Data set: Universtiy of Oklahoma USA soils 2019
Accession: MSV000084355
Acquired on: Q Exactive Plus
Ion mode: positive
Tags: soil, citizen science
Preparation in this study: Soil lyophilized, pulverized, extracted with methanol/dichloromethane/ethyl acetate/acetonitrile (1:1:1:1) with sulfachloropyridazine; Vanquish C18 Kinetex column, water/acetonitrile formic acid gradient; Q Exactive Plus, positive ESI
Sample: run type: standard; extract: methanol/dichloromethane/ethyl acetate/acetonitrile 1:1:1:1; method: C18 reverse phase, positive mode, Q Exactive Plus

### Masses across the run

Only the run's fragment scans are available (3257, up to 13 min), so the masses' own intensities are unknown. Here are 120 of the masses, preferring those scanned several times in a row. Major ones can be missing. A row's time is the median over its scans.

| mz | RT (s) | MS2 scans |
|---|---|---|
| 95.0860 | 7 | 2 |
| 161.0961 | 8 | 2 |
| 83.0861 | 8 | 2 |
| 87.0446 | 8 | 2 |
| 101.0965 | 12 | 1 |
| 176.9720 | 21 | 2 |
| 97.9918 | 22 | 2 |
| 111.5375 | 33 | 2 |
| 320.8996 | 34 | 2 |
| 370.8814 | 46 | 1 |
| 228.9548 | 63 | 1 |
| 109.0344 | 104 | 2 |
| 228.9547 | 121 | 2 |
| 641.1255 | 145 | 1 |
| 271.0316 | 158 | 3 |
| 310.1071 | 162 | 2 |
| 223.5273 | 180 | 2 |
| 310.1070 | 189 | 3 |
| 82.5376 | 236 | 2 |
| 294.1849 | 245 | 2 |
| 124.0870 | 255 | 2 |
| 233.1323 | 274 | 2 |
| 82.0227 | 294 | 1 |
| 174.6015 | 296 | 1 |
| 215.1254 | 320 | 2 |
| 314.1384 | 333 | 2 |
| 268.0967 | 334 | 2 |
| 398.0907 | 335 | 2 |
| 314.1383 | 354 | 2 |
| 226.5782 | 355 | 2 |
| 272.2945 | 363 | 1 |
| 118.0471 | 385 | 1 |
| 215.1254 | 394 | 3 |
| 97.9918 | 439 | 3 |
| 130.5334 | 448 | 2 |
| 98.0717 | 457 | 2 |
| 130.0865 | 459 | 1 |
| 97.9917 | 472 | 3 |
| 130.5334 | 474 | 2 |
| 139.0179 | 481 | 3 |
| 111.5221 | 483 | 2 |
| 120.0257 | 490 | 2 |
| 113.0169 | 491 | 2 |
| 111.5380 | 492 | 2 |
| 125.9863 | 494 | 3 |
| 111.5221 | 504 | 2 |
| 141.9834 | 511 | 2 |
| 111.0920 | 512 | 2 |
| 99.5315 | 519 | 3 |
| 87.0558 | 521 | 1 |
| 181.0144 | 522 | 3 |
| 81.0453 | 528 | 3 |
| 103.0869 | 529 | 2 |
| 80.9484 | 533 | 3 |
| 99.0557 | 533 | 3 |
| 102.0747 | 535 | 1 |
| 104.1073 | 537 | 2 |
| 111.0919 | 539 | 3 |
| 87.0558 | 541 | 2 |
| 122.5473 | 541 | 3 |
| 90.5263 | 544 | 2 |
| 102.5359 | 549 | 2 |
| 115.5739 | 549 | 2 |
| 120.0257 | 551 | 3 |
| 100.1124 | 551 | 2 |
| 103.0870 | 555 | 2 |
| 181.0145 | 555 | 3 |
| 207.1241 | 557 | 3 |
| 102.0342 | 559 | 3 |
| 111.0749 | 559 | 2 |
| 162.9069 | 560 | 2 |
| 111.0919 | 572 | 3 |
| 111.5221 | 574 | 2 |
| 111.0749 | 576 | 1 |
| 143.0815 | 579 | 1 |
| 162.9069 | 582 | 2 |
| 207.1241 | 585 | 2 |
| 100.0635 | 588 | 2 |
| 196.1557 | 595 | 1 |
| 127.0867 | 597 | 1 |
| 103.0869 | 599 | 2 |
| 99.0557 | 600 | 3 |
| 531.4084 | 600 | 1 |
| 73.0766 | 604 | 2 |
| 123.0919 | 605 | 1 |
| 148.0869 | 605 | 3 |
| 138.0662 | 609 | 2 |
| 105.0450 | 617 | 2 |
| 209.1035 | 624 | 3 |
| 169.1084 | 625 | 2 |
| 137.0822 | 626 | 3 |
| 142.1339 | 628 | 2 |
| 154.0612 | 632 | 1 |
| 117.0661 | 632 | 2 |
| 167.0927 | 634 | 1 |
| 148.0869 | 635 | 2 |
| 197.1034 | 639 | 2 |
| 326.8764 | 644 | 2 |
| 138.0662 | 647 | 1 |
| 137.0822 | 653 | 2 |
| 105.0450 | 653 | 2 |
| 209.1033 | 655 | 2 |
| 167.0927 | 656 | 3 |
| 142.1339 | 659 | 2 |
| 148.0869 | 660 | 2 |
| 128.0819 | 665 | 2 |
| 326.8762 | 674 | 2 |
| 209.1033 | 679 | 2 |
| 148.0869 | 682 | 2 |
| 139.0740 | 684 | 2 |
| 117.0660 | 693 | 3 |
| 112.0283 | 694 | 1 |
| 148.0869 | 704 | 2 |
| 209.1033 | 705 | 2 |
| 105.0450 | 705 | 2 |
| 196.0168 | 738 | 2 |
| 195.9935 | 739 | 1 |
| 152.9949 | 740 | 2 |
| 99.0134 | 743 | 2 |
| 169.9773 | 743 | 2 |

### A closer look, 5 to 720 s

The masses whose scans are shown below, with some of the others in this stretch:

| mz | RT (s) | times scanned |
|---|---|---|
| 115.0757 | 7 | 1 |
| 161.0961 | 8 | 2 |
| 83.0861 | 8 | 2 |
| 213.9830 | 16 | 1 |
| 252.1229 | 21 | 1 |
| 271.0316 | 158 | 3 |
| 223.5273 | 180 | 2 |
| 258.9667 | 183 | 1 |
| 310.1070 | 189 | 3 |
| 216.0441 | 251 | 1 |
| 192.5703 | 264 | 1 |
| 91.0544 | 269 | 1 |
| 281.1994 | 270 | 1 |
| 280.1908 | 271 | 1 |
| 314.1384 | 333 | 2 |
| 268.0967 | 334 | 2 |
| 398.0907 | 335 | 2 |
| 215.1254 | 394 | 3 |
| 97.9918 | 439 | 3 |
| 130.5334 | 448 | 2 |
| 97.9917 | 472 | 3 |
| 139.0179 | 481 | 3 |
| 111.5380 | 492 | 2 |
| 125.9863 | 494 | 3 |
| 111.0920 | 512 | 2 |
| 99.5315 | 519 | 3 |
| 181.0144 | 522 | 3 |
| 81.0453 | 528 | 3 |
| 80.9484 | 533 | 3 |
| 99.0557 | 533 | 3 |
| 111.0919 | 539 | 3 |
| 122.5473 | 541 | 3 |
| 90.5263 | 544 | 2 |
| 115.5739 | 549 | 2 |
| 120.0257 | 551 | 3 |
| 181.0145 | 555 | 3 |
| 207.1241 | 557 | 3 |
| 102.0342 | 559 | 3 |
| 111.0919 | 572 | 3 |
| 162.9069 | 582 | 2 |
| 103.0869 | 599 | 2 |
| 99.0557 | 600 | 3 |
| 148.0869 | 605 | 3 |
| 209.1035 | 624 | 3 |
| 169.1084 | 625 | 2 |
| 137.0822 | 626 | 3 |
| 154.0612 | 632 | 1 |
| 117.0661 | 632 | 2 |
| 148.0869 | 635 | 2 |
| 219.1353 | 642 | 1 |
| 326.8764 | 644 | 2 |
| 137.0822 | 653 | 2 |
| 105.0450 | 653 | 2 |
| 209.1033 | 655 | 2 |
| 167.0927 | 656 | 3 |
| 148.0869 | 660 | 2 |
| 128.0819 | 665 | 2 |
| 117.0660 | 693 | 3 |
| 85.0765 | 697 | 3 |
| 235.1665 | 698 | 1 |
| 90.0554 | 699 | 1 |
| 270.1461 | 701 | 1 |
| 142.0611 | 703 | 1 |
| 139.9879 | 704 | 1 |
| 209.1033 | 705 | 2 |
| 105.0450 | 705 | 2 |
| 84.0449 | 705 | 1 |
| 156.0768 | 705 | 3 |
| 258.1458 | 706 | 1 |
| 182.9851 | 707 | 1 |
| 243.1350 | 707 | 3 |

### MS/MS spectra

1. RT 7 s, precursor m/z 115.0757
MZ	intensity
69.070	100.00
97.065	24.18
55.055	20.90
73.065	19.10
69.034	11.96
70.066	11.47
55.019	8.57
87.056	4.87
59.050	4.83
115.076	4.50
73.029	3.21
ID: Neutral losses: H2O to 97.065, C2H2O to 73.065, CH2O2 to 69.070, C2H4O2 to 55.055. Fragments with one fitting formula: 97.065 C6H9O+, 73.065 C4H9O+, 70.066 C4H8N+, 69.070 C5H9+, 69.034 C4H5O+, 55.019 C3H3O+.

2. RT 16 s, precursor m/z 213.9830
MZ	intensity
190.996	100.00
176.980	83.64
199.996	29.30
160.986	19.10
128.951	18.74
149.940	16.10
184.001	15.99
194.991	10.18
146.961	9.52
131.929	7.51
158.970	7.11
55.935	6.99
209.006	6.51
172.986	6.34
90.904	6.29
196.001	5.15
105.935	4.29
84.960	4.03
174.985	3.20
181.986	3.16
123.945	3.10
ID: Likely inorganic or metal-containing ion. Confidence 0.65.

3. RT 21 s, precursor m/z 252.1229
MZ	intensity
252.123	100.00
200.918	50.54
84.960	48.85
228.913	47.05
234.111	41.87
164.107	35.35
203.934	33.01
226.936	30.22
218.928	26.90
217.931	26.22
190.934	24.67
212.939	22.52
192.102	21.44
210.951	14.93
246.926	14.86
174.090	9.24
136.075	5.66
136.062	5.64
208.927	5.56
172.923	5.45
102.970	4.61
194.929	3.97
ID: Best ion formula, uncertain: C13H18NO4+. Some main peaks are unassigned, so the spectrum may be mixed.

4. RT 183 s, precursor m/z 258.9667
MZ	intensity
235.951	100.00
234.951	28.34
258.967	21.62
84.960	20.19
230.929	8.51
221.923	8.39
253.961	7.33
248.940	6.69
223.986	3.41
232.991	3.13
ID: Likely inorganic or metal-containing ion. Confidence 0.80.

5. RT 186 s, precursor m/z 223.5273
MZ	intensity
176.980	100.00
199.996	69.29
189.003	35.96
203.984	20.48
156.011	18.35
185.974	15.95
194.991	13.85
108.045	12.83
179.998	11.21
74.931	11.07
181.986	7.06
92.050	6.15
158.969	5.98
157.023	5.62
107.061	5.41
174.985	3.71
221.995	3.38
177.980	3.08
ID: Unknown.

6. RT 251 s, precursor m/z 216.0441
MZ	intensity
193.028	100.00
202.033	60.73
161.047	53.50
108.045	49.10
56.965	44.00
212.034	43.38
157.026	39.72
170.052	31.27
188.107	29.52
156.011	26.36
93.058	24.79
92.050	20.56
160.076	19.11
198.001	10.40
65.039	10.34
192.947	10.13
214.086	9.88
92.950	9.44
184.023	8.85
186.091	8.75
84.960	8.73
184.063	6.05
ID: Fragments with one fitting formula: 108.045 C6H6NO+, 92.050 C6H6N+, 65.039 C5H5+.

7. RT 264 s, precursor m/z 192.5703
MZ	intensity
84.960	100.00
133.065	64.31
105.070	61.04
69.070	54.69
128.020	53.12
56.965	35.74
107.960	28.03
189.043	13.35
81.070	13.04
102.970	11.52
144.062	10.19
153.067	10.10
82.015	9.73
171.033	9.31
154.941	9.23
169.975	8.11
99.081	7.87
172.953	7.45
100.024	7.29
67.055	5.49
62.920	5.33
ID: Unknown.

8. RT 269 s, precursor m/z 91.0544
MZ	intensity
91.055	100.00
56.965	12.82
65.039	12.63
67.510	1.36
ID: Ion formula C7H7+; adduct and structure open. May be an in-source fragment.

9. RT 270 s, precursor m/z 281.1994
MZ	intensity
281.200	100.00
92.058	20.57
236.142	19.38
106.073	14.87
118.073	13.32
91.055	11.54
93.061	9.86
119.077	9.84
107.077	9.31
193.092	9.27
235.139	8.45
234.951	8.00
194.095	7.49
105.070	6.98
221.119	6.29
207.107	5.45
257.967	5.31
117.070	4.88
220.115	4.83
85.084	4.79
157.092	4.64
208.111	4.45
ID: Neutral losses: C2H7N to 236.142. Fragments with one fitting formula: 117.070 C9H9+, 105.070 C8H9+, 91.055 C7H7+. Possible markers: 91.055 (benzyl or tropylium).

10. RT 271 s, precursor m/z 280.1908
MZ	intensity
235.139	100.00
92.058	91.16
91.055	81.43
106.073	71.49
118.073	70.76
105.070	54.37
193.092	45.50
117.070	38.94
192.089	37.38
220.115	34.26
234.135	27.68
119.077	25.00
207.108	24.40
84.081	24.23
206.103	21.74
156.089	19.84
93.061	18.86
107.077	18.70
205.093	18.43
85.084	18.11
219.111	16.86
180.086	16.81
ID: Fragments with one fitting formula: 117.070 C9H9+, 105.070 C8H9+, 91.055 C7H7+, 84.081 C5H10N+. Possible markers: 91.055 (benzyl or tropylium), 84.081 (lysine or pipecolate immonium).

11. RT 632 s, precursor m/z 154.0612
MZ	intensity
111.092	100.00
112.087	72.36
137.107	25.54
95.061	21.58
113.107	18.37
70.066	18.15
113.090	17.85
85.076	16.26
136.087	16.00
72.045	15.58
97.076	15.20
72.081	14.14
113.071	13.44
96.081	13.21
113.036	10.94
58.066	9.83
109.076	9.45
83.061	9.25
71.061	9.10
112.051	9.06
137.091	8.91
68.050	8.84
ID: Best ion formula, uncertain: C6H8N3O2+. Some main peaks are unassigned, so the spectrum may be mixed.

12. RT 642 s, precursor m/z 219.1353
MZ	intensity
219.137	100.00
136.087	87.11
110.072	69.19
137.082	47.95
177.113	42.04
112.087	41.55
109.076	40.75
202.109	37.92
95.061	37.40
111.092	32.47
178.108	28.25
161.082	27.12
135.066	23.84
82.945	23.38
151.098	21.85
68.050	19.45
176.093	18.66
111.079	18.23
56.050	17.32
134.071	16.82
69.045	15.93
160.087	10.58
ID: Possibly a dimer of the ion at 110.072. Tentative formulas, best first: C10H15N6+ 0.68. If C10H15N6+: fragment formulas: 202.109 C10H12N5+, 178.108 C8H12N5+, 176.093 C8H10N5+, 161.082 C8H9N4+, 160.087 C9H10N3+, 151.098 C7H11N4+, 137.082 C6H9N4+, 136.087 C7H10N3+, 135.066 C6H7N4+, 134.071 C7H8N3+, 112.087 C5H10N3+, 111.092 C6H11N2+, 110.072 C5H8N3+, 109.076 C6H9N2+, 95.061 C5H7N2+, 69.045 C3H5N2+, 68.050 C4H6N+, 56.050 C3H6N+. Neutral losses: NH3 to 202.109.

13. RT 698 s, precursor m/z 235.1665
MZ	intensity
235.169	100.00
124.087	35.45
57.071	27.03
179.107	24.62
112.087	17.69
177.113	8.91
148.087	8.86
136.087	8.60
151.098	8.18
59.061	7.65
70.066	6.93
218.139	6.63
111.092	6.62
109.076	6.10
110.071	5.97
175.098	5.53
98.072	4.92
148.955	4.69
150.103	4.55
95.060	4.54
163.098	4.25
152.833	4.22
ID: Fragments with one fitting formula: 163.098 C8H11N4+, 148.087 C8H10N3+, 136.087 C7H10N3+, 124.087 C6H10N3+, 112.087 C5H10N3+, 110.071 C5H8N3+, 98.072 C4H8N3+, 70.066 C4H8N+, 59.061 C2H7N2+. Possible markers: 110.071 (histidine immonium), 70.066 (proline immonium).

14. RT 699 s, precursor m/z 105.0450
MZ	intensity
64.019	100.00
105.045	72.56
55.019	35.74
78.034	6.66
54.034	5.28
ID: Best ion formula, uncertain: C6H5N2+. This scan alone may not settle the call. Confidence 0.89.
Peaks: 64.019: C4H2N+; 78.034: C5H4N+; 105.045: C6H5N2+ precursor

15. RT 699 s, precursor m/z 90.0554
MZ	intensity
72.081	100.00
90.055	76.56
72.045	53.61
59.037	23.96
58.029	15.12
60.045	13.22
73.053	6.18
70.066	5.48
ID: Best ion formula, uncertain: C3H8NO2+. Confidence 0.80.
Ranked candidates for C3H7NO2 [M+H]+: Lactamide, CC(O)C(N)=O (0.12); not listed (0.88)
Peaks: 58.029: C2H4NO+; 60.045: C2H6NO+; 72.045: C3H6NO+; 90.055: C3H8NO2+ precursor

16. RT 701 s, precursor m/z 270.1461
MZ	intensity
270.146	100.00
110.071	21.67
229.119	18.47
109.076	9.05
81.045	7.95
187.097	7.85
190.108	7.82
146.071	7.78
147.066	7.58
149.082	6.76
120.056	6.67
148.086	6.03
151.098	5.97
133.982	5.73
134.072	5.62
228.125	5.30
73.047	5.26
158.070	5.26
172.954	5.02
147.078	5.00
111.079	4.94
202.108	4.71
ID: Best ion formula, uncertain: C13H16N7+. This scan alone may not settle the call. Confidence 0.71.
Peaks: 81.045: C4H5N2+; 109.076: C6H9N2+; 110.071: C5H8N3+; 120.056: C6H6N3+; 134.072: C7H8N3+; 146.071: C8H8N3+; 147.066: C7H7N4+; 148.086: C8H10N3+; 149.082: C7H9N4+; 151.098: C7H11N4+; 187.097: C10H11N4+; 190.108: C9H12N5+; 202.108: C10H12N5+; 228.125: C12H14N5+; 270.146: C13H16N7+ precursor

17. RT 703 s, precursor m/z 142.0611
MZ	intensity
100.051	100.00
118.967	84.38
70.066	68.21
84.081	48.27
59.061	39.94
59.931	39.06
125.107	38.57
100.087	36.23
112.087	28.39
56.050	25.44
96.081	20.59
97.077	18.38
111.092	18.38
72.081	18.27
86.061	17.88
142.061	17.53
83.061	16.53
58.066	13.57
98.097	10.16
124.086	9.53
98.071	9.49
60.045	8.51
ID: Likely formula C5H7N3O2 ([M+H]+, ion C5H8N3O2+).

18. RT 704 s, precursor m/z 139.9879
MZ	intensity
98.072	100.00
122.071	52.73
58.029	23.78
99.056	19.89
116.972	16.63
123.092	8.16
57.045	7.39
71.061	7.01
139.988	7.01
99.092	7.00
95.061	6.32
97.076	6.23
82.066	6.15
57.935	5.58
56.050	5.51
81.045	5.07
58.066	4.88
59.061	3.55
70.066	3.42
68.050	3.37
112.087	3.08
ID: Unknown.

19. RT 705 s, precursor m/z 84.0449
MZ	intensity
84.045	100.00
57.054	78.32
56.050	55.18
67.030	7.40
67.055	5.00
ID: Neutral losses: CO to 56.050. Fragments with one fitting formula: 56.050 C3H6N+.

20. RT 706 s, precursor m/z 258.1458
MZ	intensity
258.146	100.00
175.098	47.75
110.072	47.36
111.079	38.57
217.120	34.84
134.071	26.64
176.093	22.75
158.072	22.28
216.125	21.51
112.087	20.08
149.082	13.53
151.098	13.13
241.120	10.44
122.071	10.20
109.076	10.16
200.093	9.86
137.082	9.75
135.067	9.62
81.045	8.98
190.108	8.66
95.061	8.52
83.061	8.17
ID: Best ion formula, uncertain: C12H16N7+. This scan alone may not settle the call. Confidence 0.69.
Peaks: 81.045: C4H5N2+; 83.061: C4H7N2+; 95.061: C5H7N2+; 109.076: C6H9N2+; 110.072: C5H8N3+; 112.087: C5H10N3+; 122.071: C6H8N3+; 134.071: C7H8N3+; 135.067: C6H7N4+; 137.082: C6H9N4+; 149.082: C7H9N4+; 151.098: C7H11N4+; 158.072: C9H8N3+; 175.098: C9H11N4+; 176.093: C8H10N5+; 200.093: C10H10N5+; 216.125: C11H14N5+; 217.120: C10H13N6+; 241.120: C12H13N6+; 258.146: C12H16N7+ precursor

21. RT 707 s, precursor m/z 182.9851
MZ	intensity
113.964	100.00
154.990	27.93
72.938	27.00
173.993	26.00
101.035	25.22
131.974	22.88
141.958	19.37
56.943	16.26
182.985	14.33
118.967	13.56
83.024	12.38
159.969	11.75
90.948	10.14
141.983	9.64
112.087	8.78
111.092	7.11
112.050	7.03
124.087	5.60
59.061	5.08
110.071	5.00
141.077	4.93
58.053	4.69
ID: Reads as iron adduct ion (FeC5H7N2O2+). Confidence 0.89.

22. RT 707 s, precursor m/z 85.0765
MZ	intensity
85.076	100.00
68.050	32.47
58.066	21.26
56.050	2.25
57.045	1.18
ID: Likely formula C4H8N2 ([M+H]+, ion C4H9N2+). Confidence 0.71.
Ranked candidates for C4H8N2 [M+H]+: 4-aminobutanenitrile, N#CCCCN (0.11); 2-methylpropane-1,3-diimine, CC(C=N)C=N (0.04); not listed (0.85)
Peaks: 56.050: C3H6N+; 58.066: C3H8N+; 68.050: C4H6N+; 85.076: C4H9N2+ precursor

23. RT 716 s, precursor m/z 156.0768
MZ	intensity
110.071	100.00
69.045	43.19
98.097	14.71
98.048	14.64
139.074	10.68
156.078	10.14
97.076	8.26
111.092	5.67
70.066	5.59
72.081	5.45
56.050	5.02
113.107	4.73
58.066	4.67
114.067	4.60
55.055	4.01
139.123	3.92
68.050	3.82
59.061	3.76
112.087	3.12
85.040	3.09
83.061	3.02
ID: Likely formula C6H9N3O2 ([M+H]+, ion C6H10N3O2+). Confidence 0.86.
Ranked candidates for C6H9N3O2 [M+H]+: histidine, NC(Cc1c[nH]cn1)C(=O)O (0.13); 3-(1-Pyrazolyl)-alanine, NC(Cn1cccn1)C(=O)O (0.07); 2-(pyrazol-1-ylamino)propanoic acid, CC(Nn1cccn1)C(=O)O (0.07); not listed (0.73)
Peaks: 55.055: C4H7+; 56.050: C3H6N+; 58.066: C3H8N+; 69.045: C3H5N2+; 70.066: C4H8N+; 72.081: C4H10N+; 97.076: C5H9N2+; 110.071: C5H8N3+; 114.067: C4H8N3O+; 139.074: C6H9N3O+•; 156.078: C6H10N3O2+ precursor

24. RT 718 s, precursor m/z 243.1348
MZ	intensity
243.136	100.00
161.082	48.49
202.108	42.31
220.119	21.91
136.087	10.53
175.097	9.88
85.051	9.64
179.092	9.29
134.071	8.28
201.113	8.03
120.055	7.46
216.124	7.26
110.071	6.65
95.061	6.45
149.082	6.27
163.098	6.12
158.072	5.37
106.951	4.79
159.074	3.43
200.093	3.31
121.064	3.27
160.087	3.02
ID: Neutral losses: HCN to 216.124. Fragments with one fitting formula: 163.098 C8H11N4+, 161.082 C8H9N4+, 160.087 C9H10N3+, 136.087 C7H10N3+, 134.071 C7H8N3+, 120.055 C6H6N3+, 110.071 C5H8N3+, 95.061 C5H7N2+.

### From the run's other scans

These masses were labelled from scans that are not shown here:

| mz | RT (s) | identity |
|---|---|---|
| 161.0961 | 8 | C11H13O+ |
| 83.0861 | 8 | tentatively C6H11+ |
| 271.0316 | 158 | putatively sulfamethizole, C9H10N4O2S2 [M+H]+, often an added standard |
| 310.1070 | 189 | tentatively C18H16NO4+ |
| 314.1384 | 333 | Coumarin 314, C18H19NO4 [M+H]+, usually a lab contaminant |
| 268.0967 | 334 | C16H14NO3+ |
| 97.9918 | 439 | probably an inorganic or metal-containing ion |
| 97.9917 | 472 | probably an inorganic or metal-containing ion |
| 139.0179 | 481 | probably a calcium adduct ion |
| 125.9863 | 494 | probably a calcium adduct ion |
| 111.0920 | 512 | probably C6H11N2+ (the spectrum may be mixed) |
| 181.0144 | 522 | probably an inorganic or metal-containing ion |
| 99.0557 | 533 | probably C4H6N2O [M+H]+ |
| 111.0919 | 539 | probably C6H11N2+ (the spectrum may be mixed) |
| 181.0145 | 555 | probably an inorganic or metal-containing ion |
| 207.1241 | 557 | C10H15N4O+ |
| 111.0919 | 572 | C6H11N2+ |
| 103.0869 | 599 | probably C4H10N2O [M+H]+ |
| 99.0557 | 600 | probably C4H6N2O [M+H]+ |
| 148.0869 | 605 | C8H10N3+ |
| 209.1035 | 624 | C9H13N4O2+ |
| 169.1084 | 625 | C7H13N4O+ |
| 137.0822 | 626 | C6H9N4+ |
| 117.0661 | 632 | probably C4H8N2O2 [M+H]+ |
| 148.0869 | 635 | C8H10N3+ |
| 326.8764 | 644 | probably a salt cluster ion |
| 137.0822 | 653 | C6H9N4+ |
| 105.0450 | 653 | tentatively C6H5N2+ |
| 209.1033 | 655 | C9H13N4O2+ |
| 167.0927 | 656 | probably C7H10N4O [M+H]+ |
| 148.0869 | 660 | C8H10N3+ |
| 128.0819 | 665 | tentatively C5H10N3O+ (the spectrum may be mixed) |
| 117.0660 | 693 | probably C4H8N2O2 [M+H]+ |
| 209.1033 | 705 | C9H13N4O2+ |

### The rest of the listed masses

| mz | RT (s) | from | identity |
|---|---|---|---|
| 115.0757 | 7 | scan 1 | unassigned |
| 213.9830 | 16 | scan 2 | probably an inorganic or metal-containing ion |
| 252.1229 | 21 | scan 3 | tentatively C13H18NO4+ (the spectrum may be mixed) |
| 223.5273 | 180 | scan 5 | unassigned |
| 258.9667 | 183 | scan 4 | probably an inorganic or metal-containing ion |
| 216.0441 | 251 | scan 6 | unassigned |
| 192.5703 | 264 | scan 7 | unassigned |
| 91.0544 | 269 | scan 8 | probably C7H7+ |
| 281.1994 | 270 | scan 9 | unassigned |
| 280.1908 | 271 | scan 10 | unassigned |
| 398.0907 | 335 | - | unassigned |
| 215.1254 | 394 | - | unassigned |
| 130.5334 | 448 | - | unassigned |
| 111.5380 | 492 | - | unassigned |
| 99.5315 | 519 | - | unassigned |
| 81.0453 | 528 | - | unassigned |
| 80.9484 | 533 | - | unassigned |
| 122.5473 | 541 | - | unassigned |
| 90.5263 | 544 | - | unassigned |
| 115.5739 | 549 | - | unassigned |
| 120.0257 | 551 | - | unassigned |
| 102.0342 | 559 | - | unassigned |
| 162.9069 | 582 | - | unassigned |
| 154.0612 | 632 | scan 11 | tentatively C6H8N3O2+ (the spectrum may be mixed) |
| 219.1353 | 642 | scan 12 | unassigned |
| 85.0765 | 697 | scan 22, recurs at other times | probably C4H8N2 [M+H]+ (perhaps background, or a peak's tail) |
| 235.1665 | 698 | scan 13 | unassigned |
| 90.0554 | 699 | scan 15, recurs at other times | tentatively C3H8NO2+ (perhaps background, or a peak's tail) |
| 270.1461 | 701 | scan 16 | tentatively C13H16N7+ |
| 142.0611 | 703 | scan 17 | probably C5H7N3O2 [M+H]+ |
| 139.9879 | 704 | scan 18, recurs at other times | unassigned (perhaps background, or a peak's tail) |
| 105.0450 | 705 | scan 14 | tentatively C6H5N2+ |
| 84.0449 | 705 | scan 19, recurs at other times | unassigned (perhaps background, or a peak's tail) |
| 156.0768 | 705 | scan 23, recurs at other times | probably C6H9N3O2 [M+H]+ (perhaps background, or a peak's tail) |
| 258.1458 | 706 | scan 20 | tentatively C12H16N7+ |
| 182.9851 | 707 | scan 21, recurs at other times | probably an iron adduct ion (perhaps background, or a peak's tail) |
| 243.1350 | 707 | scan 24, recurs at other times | unassigned (perhaps background, or a peak's tail) |